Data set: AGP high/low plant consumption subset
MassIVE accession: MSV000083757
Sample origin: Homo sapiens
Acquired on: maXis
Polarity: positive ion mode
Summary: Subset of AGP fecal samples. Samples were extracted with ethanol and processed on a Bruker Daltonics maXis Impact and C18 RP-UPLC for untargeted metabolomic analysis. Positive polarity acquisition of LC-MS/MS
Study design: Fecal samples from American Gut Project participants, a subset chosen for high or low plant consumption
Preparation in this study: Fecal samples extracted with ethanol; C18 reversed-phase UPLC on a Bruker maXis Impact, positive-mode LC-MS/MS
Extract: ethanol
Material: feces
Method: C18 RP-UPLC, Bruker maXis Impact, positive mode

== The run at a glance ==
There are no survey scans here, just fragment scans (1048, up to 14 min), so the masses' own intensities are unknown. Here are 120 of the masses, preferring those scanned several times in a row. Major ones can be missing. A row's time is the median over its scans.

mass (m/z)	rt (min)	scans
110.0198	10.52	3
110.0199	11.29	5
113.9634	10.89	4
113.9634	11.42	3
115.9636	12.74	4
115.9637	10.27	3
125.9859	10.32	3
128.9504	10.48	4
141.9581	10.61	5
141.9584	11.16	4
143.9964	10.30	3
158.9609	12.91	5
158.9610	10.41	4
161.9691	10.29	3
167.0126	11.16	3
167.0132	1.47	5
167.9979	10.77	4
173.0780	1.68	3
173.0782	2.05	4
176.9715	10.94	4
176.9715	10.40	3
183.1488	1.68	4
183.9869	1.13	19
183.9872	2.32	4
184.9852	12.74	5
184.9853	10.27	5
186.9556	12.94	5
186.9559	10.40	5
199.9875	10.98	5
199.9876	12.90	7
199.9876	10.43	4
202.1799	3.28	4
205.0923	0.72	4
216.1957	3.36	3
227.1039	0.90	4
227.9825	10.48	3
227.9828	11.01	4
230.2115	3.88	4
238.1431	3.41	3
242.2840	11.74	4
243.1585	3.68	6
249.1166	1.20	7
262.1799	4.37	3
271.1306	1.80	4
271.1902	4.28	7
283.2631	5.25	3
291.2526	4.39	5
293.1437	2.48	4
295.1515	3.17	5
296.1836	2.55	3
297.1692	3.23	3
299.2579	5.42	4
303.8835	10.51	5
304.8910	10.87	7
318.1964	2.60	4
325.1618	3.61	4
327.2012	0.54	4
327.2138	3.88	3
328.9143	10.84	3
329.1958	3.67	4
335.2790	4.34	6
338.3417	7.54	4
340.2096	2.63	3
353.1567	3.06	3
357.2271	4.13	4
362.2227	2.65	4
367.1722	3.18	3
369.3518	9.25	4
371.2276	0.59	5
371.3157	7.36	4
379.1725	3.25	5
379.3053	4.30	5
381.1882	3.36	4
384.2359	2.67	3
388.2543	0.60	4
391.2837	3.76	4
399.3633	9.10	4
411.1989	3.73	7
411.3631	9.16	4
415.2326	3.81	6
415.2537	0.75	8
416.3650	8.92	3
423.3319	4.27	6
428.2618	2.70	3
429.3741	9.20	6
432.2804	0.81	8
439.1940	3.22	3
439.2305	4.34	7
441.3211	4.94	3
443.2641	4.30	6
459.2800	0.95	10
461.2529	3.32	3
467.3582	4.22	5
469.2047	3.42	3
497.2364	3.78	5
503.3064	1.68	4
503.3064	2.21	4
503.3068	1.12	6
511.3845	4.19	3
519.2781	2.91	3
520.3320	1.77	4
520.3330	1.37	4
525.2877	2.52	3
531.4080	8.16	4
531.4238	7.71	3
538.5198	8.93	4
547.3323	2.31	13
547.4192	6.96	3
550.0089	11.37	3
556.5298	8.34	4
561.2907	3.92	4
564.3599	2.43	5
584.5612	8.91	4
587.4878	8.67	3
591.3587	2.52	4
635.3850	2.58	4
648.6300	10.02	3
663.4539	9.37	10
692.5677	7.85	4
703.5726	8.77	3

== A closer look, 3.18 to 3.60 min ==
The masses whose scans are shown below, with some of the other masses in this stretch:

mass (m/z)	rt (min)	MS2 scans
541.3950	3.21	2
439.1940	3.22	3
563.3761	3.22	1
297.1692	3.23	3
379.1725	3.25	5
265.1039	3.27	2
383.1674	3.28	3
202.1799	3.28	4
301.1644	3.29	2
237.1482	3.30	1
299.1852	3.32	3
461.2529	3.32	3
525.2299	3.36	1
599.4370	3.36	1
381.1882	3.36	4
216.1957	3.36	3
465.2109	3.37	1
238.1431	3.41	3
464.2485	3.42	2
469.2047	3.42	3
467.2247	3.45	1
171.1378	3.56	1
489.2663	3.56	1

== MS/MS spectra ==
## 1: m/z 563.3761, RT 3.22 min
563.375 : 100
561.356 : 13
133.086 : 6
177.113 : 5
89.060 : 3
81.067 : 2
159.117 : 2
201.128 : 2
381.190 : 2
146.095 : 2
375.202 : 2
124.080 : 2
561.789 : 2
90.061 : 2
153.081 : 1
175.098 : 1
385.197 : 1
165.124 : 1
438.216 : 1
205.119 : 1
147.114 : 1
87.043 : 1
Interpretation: The ion is C27H56NaO10+. Another ion of the same compound would help confirm this.

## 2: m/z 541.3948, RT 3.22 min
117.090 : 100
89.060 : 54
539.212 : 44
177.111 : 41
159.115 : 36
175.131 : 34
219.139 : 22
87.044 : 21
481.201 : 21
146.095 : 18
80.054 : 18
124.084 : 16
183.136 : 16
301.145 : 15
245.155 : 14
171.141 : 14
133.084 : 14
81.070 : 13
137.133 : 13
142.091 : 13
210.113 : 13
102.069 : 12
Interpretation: The ion is C27H57O10+. A better scan would help confirm this.

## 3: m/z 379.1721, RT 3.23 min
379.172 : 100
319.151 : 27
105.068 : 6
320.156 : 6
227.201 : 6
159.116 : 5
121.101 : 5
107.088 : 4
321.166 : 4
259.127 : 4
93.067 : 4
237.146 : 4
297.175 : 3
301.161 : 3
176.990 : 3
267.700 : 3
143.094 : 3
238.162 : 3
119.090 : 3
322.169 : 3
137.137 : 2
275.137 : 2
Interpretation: Ion formula probably C18H28NaO7+. Confidence 0.83.
Peaks:
  m/z 379.172 C18H28NaO7+ (precursor)
  m/z 321.166 C16H26NaO5+
  m/z 319.151 C16H24NaO5+
  m/z 237.146 C12H22NaO3+
  m/z 227.201 C14H27O2+
  m/z 159.116 C12H15+
  m/z 121.101 C9H13+

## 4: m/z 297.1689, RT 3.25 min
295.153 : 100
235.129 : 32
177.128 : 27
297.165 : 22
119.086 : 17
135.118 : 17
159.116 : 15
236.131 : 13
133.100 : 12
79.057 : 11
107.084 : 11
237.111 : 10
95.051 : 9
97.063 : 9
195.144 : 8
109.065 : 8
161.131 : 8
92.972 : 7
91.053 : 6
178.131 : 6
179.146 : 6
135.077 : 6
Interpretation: Ion formula probably C16H25O5+. A better scan would help confirm this.

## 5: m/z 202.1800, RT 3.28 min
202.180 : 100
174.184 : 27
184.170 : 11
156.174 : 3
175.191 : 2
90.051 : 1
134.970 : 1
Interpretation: Likely formula C11H23NO2 ([M+H]+, ion C11H24NO2+). Confidence 0.97.
Ranked candidates for C11H23NO2 [M+H]+:
  0.18 CCCCCCCCN(C=O)CCO (in silico)
  0.82 not listed
Peaks:
  m/z 202.180 C11H24NO2+ (precursor)
  m/z 184.170 C11H22NO+
  m/z 174.184 C10H24NO+
  m/z 156.174 C10H22N+

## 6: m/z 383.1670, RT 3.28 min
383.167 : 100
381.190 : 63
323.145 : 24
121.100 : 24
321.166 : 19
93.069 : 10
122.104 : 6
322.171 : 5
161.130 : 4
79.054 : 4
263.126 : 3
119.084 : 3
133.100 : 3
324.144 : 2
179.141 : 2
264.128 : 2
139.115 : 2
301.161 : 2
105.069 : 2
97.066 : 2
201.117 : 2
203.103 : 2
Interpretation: Likely formula C17H28O8 ([M+Na]+, ion C17H28NaO8+). Confidence 0.97. Class: Carboxylic acids and derivatives.
Ranked candidates for C17H28O8 [M+Na]+:
  0.25 4,6,8-triacetyloxynonan-2-yl acetate, CC(=O)OC(C)CC(CC(CC(C)OC(C)=O)OC(C)=O)OC(C)=O
  0.23 [5-acetyloxy-3,3-bis(2-acetyloxyethyl)pentyl] acetate, CC(=O)OCCC(CCOC(C)=O)(CCOC(C)=O)CCOC(C)=O
  0.08 [(2R,3R,4R,5S)-3,4,5-triacetyloxynonan-2-yl] acetate, CCCCC(OC(C)=O)C(OC(C)=O)C(OC(C)=O)C(C)OC(C)=O
  0.44 not listed
Peaks:
  m/z 383.167 C17H28NaO8+ (precursor)
  m/z 323.145 C15H24NaO6+
  m/z 321.166 C16H26NaO5+
  m/z 121.100 C9H13+
  m/z 93.069 C7H9+
  m/z 79.054 C6H7+

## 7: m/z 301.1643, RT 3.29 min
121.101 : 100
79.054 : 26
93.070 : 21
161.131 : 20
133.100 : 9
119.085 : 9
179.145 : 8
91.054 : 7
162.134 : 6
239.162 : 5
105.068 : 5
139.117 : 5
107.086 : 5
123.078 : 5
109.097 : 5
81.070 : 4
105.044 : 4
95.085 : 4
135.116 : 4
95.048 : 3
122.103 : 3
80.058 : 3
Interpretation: Likely formula C15H24O6 ([M+H]+, ion C15H25O6+). Confidence 0.87.
Peaks:
  m/z 161.131 C12H17+
  m/z 133.100 C10H13+
  m/z 121.101 C9H13+
  m/z 119.085 C9H11+
  m/z 107.086 C8H11+
  m/z 93.070 C7H9+
  m/z 91.054 C7H7+
  m/z 81.070 C6H9+
  m/z 79.054 C6H7+

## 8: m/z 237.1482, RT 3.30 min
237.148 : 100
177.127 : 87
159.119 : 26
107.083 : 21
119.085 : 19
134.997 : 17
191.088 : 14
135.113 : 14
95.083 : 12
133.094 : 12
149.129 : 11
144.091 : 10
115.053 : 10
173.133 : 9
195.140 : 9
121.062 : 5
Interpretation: The ion is C14H21O3+.

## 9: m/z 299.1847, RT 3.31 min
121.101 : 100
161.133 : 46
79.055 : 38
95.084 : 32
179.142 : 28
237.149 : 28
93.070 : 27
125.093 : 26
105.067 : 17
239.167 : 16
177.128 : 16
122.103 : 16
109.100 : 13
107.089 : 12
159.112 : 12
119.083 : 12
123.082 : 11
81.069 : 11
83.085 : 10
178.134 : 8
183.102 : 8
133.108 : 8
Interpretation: Ion formula probably C16H27O5+. Confidence 0.85.
Ranked candidates for C16H26O5 [M+H]+:
  0.15 COC1OC(OC(C)=O)C23OCCC2C(C)CCC3C1C
  0.85 not listed
Peaks:
  m/z 237.149 C14H21O3+
  m/z 183.102 C10H15O3+
  m/z 179.142 C12H19O+
  m/z 177.128 C12H17O+
  m/z 161.133 C12H17+
  m/z 121.101 C9H13+
  m/z 109.100 C8H13+
  m/z 95.084 C7H11+
  m/z 93.070 C7H9+
  m/z 83.085 C6H11+
  m/z 81.069 C6H9+

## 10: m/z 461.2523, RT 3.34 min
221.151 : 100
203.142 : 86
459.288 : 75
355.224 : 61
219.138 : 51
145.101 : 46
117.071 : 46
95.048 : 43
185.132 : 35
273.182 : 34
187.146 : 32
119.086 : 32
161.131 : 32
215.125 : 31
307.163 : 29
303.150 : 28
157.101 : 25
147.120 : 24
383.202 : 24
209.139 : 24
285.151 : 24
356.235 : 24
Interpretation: Ion formula probably C26H37O7+. A better scan would help confirm this.

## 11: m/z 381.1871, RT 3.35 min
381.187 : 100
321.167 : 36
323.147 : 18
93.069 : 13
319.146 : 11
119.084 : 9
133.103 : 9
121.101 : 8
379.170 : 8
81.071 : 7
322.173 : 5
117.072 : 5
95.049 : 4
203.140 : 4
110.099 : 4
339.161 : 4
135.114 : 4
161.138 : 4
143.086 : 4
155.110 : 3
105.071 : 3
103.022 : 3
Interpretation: Ion formula probably C18H30NaO7+. Confidence 0.65.
Ranked candidates for C18H30O7 [M+Na]+:
  0.14 Methyl 7alpha-acetoxydeacetylbotryoloate, COC(=O)C1C(C)CC(O)C2C(C)(C)C(OC(C)=O)C(C)(CO)C12O
  0.86 not listed
Peaks:
  m/z 381.187 C18H30NaO7+ (precursor)
  m/z 321.167 C16H26NaO5+
  m/z 203.140 C12H20NaO+
  m/z 143.086 C11H11+
  m/z 121.101 C9H13+
  m/z 95.049 C6H7O+
  m/z 93.069 C7H9+

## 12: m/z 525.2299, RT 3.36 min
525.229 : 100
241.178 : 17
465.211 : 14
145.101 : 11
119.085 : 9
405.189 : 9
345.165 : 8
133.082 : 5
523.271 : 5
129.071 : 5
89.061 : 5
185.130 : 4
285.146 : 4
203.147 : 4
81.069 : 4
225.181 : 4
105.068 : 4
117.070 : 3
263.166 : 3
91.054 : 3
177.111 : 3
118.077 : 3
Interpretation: Likely formula C24H38O11 ([M+Na]+, ion C24H38NaO11+). Confidence 0.79.
Peaks:
  m/z 525.229 C24H38NaO11+ (precursor)
  m/z 465.211 C24H33O9+
  m/z 345.165 C18H26NaO5+
  m/z 285.146 C16H22NaO3+
  m/z 177.111 C8H17O4+
  m/z 145.101 C11H13+
  m/z 119.085 C9H11+
  m/z 118.077 C9H10+•
  m/z 117.070 C9H9+
  m/z 91.054 C7H7+
  m/z 81.069 C6H9+

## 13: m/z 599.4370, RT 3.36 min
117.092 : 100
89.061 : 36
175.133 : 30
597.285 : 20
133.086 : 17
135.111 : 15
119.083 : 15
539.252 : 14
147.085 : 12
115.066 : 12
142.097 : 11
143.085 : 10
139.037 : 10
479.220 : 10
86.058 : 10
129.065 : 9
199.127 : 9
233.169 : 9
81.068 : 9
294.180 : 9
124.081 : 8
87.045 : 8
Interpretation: [M+H]+ of C30H62O11; a weak lead is PPG (10), CC(O)COC(C)COC(C)COC(C)COC(C)COC(C)COC(C)COC(C)COC(C)COC(C)CO or something close to it. Confidence 0.57.
Ranked candidates for C30H62O11 [M+H]+:
  0.32 PPG (10), CC(O)COC(C)COC(C)COC(C)COC(C)COC(C)COC(C)COC(C)COC(C)COC(C)CO
  0.06 CCCCCCCCCCOCCOCCOCCOCCOCCOCCOCCOCCOCCOCCO
  0.05 CC(O)COC(C)COC(C)COC(C)COC(C)COCC(C)OCC(C)OCC(C)OCC(C)OCC(C)O
  0.57 not listed
Peaks:
  m/z 175.133 C9H19O3+
  m/z 143.085 C11H11+
  m/z 133.086 C6H13O3+
  m/z 117.092 C6H13O2+

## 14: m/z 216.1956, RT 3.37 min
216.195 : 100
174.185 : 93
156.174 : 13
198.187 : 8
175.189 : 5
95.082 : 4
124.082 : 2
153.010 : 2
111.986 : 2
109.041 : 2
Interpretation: The ion is C12H26NO2+. A better scan would help confirm this. Confidence 0.92.
Peaks:
  m/z 216.195 C12H26NO2+ (precursor)
  m/z 174.185 C10H24NO+
  m/z 156.174 C10H22N+

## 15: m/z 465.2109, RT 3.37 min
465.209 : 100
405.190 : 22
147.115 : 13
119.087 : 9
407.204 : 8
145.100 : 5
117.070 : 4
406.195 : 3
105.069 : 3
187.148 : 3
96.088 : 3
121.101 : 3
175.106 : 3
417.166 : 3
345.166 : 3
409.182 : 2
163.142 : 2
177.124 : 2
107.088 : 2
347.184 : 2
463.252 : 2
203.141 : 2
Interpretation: Ion formula probably C22H34NaO9+. A better scan would help confirm this. Confidence 0.82.
Peaks:
  m/z 465.209 C22H34NaO9+ (precursor)
  m/z 409.182 C19H30NaO8+
  m/z 405.190 C22H29O7+
  m/z 345.166 C18H26NaO5+
  m/z 203.141 C12H20NaO+
  m/z 187.148 C14H19+
  m/z 177.124 C10H18NaO+
  m/z 145.100 C11H13+
  m/z 121.101 C9H13+
  m/z 117.070 C9H9+
  m/z 105.069 C8H9+

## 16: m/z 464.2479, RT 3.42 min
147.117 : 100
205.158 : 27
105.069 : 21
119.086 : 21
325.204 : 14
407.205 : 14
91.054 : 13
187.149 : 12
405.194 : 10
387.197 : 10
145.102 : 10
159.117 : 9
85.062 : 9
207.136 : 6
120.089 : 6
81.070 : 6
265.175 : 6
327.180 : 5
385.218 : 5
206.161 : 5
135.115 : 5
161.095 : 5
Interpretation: By mass alone: 159.117 C12H15+, 147.117 C11H15+, 119.086 C9H11+, 91.054 C7H7+, 81.070 C6H9+. No formula scored well. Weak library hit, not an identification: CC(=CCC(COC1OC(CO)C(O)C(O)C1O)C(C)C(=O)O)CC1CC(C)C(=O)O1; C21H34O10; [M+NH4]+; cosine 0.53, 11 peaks.

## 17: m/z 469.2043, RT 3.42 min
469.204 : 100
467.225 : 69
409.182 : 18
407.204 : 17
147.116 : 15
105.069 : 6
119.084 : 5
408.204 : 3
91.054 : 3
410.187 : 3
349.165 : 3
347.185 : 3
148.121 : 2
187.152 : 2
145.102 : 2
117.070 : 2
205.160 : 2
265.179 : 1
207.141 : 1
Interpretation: The ion is C21H34NaO10+. Another ion of the same compound would help confirm this.

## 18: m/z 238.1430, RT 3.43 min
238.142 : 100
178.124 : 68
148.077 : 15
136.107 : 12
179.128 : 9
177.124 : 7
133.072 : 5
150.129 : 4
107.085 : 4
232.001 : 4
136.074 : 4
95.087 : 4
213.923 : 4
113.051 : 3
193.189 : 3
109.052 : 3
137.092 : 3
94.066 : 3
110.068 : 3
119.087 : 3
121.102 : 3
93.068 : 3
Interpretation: The ion is C13H20NO3+. A better scan would help confirm this.

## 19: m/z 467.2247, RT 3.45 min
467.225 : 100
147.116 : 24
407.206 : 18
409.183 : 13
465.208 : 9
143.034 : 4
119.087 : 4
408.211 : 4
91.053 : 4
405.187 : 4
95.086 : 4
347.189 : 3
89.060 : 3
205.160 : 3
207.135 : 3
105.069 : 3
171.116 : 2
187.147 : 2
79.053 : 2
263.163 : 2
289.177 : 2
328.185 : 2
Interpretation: Ion formula probably C22H36NaO9+. Confidence 0.59.
Peaks:
  m/z 467.225 C22H36NaO9+ (precursor)
  m/z 407.206 C22H31O7+
  m/z 405.187 C20H30NaO7+
  m/z 289.177 C16H26NaO3+
  m/z 263.163 C16H23O3+
  m/z 207.135 C11H20NaO2+
  m/z 187.147 C14H19+
  m/z 171.116 C13H15+
  m/z 147.116 C11H15+
  m/z 143.034 C6H7O4+
  m/z 105.069 C8H9+
  m/z 95.086 C7H11+
  m/z 91.053 C7H7+
  m/z 89.060 C4H9O2+

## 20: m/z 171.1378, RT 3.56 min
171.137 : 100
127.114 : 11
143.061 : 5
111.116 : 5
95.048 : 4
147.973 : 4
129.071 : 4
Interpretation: Likely formula C10H18O2 ([M+H]+, ion C10H19O2+).

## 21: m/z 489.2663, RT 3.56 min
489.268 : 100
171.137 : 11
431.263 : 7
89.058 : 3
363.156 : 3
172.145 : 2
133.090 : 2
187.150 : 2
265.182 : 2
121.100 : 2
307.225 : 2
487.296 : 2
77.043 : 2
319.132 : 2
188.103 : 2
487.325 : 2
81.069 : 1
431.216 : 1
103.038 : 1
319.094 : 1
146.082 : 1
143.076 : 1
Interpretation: Ion formula probably C22H42NaO10+.

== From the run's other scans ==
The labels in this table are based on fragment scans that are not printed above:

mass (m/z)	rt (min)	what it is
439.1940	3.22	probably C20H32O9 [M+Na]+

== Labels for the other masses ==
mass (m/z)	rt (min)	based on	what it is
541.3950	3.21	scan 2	probably C27H57O10+
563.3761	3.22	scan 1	probably C27H56NaO10+
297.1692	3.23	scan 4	tentatively C16H25O5+
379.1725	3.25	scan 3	tentatively C18H28NaO7+
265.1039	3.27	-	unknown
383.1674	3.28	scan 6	probably C17H28O8 [M+Na]+
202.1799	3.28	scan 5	probably C11H23NO2 [M+H]+
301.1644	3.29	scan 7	probably C15H24O6 [M+H]+
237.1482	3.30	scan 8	probably C14H21O3+
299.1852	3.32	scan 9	tentatively C16H27O5+
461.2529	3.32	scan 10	tentatively C26H37O7+
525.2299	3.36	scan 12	probably C24H38O11 [M+Na]+
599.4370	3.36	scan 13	tentatively PPG (10) or an isomer, C30H62O11 [M+H]+, usually a lab contaminant
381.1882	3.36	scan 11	tentatively C18H30NaO7+
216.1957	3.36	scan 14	probably C12H26NO2+
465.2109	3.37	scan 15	tentatively C22H34NaO9+
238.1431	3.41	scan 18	probably C13H20NO3+
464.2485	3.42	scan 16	unknown
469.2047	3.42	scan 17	probably C21H34NaO10+
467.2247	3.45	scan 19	tentatively C22H36NaO9+
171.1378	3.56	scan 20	probably C10H18O2 [M+H]+
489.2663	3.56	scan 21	tentatively C22H42NaO10+